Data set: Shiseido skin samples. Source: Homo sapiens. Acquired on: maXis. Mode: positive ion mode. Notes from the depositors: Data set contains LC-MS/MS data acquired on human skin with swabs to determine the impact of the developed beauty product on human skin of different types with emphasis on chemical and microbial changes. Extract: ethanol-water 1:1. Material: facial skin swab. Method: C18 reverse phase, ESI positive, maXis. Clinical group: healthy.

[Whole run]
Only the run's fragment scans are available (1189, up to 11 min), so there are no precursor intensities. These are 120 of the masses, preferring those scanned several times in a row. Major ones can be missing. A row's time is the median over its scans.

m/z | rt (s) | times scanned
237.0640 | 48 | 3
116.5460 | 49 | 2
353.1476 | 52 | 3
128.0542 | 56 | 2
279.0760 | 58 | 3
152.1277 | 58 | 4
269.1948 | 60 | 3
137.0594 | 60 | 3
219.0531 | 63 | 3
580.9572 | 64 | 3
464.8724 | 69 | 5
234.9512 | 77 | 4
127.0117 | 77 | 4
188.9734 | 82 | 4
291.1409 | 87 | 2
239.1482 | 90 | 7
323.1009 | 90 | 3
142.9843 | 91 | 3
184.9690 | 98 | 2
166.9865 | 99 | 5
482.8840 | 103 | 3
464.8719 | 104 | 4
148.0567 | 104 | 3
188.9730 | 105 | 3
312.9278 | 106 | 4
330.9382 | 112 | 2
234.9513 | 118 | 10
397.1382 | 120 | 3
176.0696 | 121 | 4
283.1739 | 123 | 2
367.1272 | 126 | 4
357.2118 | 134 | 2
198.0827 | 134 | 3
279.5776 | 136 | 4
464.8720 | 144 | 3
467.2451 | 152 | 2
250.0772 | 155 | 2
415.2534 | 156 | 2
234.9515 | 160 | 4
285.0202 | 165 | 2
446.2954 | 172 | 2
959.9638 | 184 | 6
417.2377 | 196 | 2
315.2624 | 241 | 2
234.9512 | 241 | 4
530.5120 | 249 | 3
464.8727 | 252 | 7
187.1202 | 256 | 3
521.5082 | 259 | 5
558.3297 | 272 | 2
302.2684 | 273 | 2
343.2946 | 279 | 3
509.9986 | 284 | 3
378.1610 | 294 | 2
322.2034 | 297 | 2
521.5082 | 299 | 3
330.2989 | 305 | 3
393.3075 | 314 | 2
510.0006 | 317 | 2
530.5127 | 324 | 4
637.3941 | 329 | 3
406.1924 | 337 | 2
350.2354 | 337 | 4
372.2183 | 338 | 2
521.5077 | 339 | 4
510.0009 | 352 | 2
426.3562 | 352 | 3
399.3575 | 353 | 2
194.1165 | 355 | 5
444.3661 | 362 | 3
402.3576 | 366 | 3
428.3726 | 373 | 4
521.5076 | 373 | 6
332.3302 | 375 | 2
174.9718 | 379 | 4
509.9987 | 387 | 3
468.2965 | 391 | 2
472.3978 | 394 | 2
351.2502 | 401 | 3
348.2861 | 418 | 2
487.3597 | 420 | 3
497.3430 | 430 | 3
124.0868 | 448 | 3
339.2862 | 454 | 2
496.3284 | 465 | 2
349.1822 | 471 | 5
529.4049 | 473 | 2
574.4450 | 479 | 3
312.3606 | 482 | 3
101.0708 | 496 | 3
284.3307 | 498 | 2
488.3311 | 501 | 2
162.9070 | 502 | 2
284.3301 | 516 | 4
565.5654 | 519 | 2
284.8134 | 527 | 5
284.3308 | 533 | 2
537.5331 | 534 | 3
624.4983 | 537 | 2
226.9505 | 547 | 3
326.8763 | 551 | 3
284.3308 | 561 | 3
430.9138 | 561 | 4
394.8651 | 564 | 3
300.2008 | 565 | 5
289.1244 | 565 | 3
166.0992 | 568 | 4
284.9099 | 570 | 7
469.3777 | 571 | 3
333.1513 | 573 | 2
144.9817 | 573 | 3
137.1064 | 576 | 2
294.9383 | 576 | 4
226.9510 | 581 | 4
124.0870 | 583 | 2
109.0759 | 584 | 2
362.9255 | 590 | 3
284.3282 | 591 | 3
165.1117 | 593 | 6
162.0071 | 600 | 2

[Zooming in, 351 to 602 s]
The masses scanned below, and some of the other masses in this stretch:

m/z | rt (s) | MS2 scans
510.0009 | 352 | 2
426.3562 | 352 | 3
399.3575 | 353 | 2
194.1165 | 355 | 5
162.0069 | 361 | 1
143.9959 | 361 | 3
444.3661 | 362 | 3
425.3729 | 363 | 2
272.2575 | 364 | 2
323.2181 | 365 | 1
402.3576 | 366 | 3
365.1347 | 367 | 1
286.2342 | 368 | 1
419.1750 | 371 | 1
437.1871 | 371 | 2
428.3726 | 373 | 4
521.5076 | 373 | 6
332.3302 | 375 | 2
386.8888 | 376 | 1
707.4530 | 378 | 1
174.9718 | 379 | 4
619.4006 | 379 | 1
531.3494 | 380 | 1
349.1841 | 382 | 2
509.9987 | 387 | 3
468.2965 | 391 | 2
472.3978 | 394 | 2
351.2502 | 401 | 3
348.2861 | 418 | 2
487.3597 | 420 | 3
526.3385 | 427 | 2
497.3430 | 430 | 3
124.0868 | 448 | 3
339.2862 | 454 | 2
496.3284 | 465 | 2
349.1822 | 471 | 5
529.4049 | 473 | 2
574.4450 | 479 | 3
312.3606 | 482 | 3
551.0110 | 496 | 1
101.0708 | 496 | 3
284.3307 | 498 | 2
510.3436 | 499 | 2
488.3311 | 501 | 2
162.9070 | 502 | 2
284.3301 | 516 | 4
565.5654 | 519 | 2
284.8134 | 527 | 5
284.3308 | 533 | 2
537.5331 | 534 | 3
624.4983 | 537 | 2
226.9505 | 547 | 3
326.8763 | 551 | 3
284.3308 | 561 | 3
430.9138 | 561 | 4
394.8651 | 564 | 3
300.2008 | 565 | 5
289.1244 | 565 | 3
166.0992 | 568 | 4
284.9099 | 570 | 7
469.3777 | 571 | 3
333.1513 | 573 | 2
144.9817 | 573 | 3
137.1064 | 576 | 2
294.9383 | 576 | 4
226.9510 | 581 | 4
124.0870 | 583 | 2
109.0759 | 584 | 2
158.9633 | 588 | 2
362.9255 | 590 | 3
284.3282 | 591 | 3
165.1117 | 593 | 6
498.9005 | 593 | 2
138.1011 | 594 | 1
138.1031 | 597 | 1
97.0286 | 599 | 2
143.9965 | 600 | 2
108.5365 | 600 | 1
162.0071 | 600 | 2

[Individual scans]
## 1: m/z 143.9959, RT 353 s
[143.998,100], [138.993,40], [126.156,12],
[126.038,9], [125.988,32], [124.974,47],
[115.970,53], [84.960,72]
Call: Reads as inorganic or metal-containing ion. This scan alone may not settle the call. (p = 0.73)

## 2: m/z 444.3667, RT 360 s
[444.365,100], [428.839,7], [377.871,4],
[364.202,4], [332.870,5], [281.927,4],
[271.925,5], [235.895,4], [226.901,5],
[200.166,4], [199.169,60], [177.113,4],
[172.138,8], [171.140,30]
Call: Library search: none. Formula candidates: C25H50NO5+ 0.23.

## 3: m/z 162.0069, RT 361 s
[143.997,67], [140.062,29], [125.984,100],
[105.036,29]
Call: Reads as inorganic or metal-containing ion. This scan alone may not settle the call. (p = 0.78)

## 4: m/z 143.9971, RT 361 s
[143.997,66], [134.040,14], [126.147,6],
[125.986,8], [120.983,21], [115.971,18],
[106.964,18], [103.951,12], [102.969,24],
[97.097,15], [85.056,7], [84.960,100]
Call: Reads as inorganic or metal-containing ion. (p = 0.80)

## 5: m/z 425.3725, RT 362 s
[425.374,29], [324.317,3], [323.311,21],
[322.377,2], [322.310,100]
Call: [M+H]+ of C25H48N2O3; a weak lead is CCCCCCCCC=CCCCCCCCC(=O)NCCC[N+](C)(C)CC(=O)[O-] or something close to it. (p = 0.69).
Peaks: 322.310 C21H40NO+; 425.374 C25H49N2O3+ (precursor)

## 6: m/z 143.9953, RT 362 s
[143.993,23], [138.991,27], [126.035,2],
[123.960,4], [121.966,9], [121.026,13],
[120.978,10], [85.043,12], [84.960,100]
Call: Reads as inorganic or metal-containing ion. (p = 0.80)

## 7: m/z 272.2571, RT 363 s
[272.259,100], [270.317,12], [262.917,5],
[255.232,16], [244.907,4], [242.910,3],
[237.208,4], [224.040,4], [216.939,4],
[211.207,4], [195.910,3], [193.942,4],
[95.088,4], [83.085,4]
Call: Best ion formula, uncertain: C16H34NO2+.

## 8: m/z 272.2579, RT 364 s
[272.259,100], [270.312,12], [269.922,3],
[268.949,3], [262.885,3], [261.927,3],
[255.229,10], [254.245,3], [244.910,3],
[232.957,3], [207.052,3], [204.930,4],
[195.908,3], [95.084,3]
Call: Best ion formula, uncertain: C16H34NO2+.

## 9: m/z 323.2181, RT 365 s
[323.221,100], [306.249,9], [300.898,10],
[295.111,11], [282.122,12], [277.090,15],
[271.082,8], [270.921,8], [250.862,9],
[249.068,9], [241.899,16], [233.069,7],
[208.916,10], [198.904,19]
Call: Best ion formula, uncertain: C17H32NaO4+. This ion alone may not settle the call.

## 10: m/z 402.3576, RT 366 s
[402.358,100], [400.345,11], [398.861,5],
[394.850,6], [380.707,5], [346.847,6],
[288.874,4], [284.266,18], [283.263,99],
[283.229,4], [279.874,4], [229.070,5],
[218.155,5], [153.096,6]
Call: [M]+ of C23H48NO4; a weak lead is 2-hexadecanoyloxyethyl-bis(2-hydroxyethyl)-methylazanium, CCCCCCCCCCCCCCCC(=O)OCC[N+](C)(CCO)CCO or something close to it. This scan alone may not settle the call. (p = 0.64).
Peaks: 283.263 C18H35O2+; 402.358 C23H48NO4+ (precursor)

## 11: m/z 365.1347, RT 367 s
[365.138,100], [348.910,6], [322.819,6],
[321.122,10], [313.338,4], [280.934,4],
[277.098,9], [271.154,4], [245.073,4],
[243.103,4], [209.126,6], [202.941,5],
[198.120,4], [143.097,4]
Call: Best ion formula, uncertain: C20H22NaO5+. This ion alone may not settle the call.

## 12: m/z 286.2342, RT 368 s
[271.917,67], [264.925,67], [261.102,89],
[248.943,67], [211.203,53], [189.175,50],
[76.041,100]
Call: Ion formula C16H32NO3+; adduct and structure open. This scan alone may not settle the call.

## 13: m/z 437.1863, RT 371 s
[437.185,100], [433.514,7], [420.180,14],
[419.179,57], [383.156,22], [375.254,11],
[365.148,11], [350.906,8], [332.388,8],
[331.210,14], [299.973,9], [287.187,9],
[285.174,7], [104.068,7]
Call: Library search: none. Formula candidates: C20H29N4O5S+ 0.09. Precursor loses H2O to 419.179, 3 H2O to 383.156.

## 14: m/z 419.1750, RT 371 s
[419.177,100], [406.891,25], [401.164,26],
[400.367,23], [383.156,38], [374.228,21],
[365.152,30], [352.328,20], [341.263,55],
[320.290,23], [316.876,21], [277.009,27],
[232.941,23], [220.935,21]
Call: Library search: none. No confident formula. Precursor loses H2O to 401.164, 2 H2O to 383.156.

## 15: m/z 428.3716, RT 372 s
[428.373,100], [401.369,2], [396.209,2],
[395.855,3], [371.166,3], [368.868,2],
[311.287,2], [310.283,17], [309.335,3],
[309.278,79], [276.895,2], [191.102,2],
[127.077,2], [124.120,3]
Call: Ion formula C25H50NO4+; adduct and structure open. This scan alone may not settle the call. (p = 0.95).
Peaks: 309.278 C20H37O2+; 428.373 C25H50NO4+ (precursor)

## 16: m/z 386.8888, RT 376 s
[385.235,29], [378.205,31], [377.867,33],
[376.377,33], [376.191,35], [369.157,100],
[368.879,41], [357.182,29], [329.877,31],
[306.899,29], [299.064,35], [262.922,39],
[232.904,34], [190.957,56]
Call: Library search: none. No confident formula. Precursor loses H2O to 368.879.

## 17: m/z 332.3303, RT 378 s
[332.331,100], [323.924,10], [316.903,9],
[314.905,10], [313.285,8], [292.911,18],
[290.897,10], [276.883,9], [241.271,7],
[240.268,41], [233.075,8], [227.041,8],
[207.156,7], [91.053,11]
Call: [M]+ of C23H42N: Benzyl-dimethyl-tetradecylammonium, CCCCCCCCCCCCCC[N+](C)(C)Cc1ccccc1, or an isomer much like it.

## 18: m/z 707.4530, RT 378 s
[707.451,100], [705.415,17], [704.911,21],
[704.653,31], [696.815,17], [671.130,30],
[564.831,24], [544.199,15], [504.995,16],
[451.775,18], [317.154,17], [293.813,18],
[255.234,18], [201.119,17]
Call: Best ion formula, uncertain: C34H68NaO13+. This ion alone may not settle the call. Some main peaks are unassigned, so the spectrum may be mixed.

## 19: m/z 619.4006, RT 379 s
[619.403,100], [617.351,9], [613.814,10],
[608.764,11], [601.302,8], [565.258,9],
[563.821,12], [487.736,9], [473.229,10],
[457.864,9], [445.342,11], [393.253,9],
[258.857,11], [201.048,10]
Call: Best ion formula, uncertain: C30H60NaO11+. This ion alone may not settle the call.

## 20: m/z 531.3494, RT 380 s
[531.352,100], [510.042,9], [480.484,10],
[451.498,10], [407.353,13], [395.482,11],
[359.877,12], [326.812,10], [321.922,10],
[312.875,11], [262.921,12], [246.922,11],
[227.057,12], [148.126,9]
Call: Ion formula C26H52NaO9+; adduct and structure open. This ion alone may not settle the call.

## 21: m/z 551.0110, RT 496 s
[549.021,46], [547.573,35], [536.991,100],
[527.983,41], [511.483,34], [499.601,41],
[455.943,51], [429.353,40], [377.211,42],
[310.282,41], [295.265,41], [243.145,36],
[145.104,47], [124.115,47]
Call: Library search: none. No confident formula.

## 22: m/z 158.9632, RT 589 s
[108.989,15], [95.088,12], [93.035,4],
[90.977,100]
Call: Reads as salt cluster ion. This scan alone may not settle the call. (p = 0.95)

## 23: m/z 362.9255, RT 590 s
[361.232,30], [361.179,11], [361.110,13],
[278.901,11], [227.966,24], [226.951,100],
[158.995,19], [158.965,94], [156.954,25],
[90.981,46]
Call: Reads as salt cluster ion. (p = 0.80)

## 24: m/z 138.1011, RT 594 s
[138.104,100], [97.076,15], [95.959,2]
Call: Best ion formula, uncertain: C7H12N3+. This scan alone may not settle the call. (p = 0.86).
Peaks: 97.076 C5H9N2+ loss of C2H3N; 138.104 C7H12N3+ (precursor)

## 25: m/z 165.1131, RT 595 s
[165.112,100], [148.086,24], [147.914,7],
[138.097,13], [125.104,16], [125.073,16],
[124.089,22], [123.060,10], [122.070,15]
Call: Ion formula C8H13N4+; adduct and structure open. This scan alone may not settle the call.

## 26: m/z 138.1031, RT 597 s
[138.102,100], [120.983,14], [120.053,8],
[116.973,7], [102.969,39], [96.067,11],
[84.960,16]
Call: Ion C7H12N3+, likely [M+H]+ of C7H11N3; structure open.

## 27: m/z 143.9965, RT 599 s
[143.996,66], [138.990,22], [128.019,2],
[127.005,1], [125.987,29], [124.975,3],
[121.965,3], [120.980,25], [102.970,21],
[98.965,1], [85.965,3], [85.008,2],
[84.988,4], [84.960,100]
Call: Reads as inorganic or metal-containing ion. (p = 0.80)

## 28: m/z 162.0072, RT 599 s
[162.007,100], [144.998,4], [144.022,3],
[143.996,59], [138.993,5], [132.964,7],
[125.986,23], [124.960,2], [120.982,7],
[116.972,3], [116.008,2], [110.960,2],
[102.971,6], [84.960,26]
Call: Reads as inorganic or metal-containing ion. (p = 0.80)

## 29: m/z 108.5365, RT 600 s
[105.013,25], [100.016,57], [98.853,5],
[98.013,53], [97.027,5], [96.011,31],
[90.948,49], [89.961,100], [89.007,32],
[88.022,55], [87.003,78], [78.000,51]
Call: Reads as inorganic or metal-containing ion. This scan alone may not settle the call. (p = 0.76)

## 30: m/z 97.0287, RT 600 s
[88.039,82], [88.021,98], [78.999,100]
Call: Best ion formula, uncertain: C5H5O2+.

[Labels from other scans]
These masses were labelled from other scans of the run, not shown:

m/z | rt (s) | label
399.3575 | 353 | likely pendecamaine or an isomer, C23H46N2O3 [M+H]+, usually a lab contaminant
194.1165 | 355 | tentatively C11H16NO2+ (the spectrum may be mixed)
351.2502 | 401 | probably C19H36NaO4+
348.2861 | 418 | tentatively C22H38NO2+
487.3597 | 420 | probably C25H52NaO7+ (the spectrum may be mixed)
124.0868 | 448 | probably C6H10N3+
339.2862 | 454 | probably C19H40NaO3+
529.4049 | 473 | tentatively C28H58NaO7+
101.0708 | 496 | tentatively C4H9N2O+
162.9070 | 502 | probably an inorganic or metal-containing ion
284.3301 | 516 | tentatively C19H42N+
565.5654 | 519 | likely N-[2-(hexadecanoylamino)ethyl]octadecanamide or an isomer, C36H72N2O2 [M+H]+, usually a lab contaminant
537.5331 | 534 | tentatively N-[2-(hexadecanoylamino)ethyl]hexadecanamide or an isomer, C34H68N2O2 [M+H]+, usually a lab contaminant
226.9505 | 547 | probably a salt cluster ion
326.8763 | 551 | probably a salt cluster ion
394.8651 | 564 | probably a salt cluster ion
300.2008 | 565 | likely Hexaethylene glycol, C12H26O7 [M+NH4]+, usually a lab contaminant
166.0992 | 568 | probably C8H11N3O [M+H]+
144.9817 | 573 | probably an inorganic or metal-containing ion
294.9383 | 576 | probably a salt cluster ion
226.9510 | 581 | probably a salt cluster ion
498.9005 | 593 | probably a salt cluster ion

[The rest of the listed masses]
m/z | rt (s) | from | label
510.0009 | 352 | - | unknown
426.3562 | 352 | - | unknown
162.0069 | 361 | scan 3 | probably an inorganic or metal-containing ion
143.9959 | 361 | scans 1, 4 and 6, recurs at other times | probably an inorganic or metal-containing ion (perhaps background, or a peak's tail)
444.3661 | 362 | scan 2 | unknown
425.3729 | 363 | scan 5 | tentatively CCCCCCCCC=CCCCCCCCC(=O)NCCC[N+](C)(C)CC(=O)[O-] or an isomer, C25H48N2O3 [M+H]+, usually a lab contaminant
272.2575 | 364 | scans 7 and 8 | tentatively C16H34NO2+
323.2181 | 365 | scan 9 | tentatively C17H32NaO4+
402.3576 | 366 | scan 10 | tentatively 2-hexadecanoyloxyethyl-bis(2-hydroxyethyl)-methylazanium or an isomer, C23H48NO4 [M]+, usually a lab contaminant
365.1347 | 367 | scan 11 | tentatively C20H22NaO5+
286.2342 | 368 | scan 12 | probably C16H32NO3+
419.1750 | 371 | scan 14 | unknown
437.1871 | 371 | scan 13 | unknown
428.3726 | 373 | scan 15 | probably C25H50NO4+
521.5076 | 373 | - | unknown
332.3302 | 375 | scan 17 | likely Benzyl-dimethyl-tetradecylammonium or an isomer, C23H42N [M]+, usually a lab contaminant
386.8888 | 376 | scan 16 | unknown
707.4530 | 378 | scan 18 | tentatively C34H68NaO13+ (the spectrum may be mixed)
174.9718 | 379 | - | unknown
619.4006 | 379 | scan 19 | tentatively C30H60NaO11+
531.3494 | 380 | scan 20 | probably C26H52NaO9+
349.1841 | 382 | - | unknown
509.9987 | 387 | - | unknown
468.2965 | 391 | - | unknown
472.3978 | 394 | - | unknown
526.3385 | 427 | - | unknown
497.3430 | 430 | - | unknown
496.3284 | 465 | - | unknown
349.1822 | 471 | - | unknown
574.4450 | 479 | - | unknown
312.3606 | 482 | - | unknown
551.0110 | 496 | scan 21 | unknown
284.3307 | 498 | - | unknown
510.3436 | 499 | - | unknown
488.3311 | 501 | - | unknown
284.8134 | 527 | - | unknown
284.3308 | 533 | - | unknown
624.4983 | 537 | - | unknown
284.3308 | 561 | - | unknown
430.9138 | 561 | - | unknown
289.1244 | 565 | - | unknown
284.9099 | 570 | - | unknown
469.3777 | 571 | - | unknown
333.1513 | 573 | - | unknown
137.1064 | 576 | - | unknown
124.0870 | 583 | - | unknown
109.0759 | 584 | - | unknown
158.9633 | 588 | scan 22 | probably a salt cluster ion
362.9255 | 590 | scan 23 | probably a salt cluster ion
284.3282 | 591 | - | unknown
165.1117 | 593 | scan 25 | probably C8H13N4+
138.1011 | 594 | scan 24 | tentatively C7H12N3+
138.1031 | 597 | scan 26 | probably C7H11N3 [M+H]+
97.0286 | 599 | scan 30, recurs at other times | tentatively C5H5O2+ (perhaps background, or a peak's tail)
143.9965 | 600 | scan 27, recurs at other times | probably an inorganic or metal-containing ion (perhaps background, or a peak's tail)
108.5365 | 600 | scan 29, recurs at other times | probably an inorganic or metal-containing ion (perhaps background, or a peak's tail)
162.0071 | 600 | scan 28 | probably an inorganic or metal-containing ion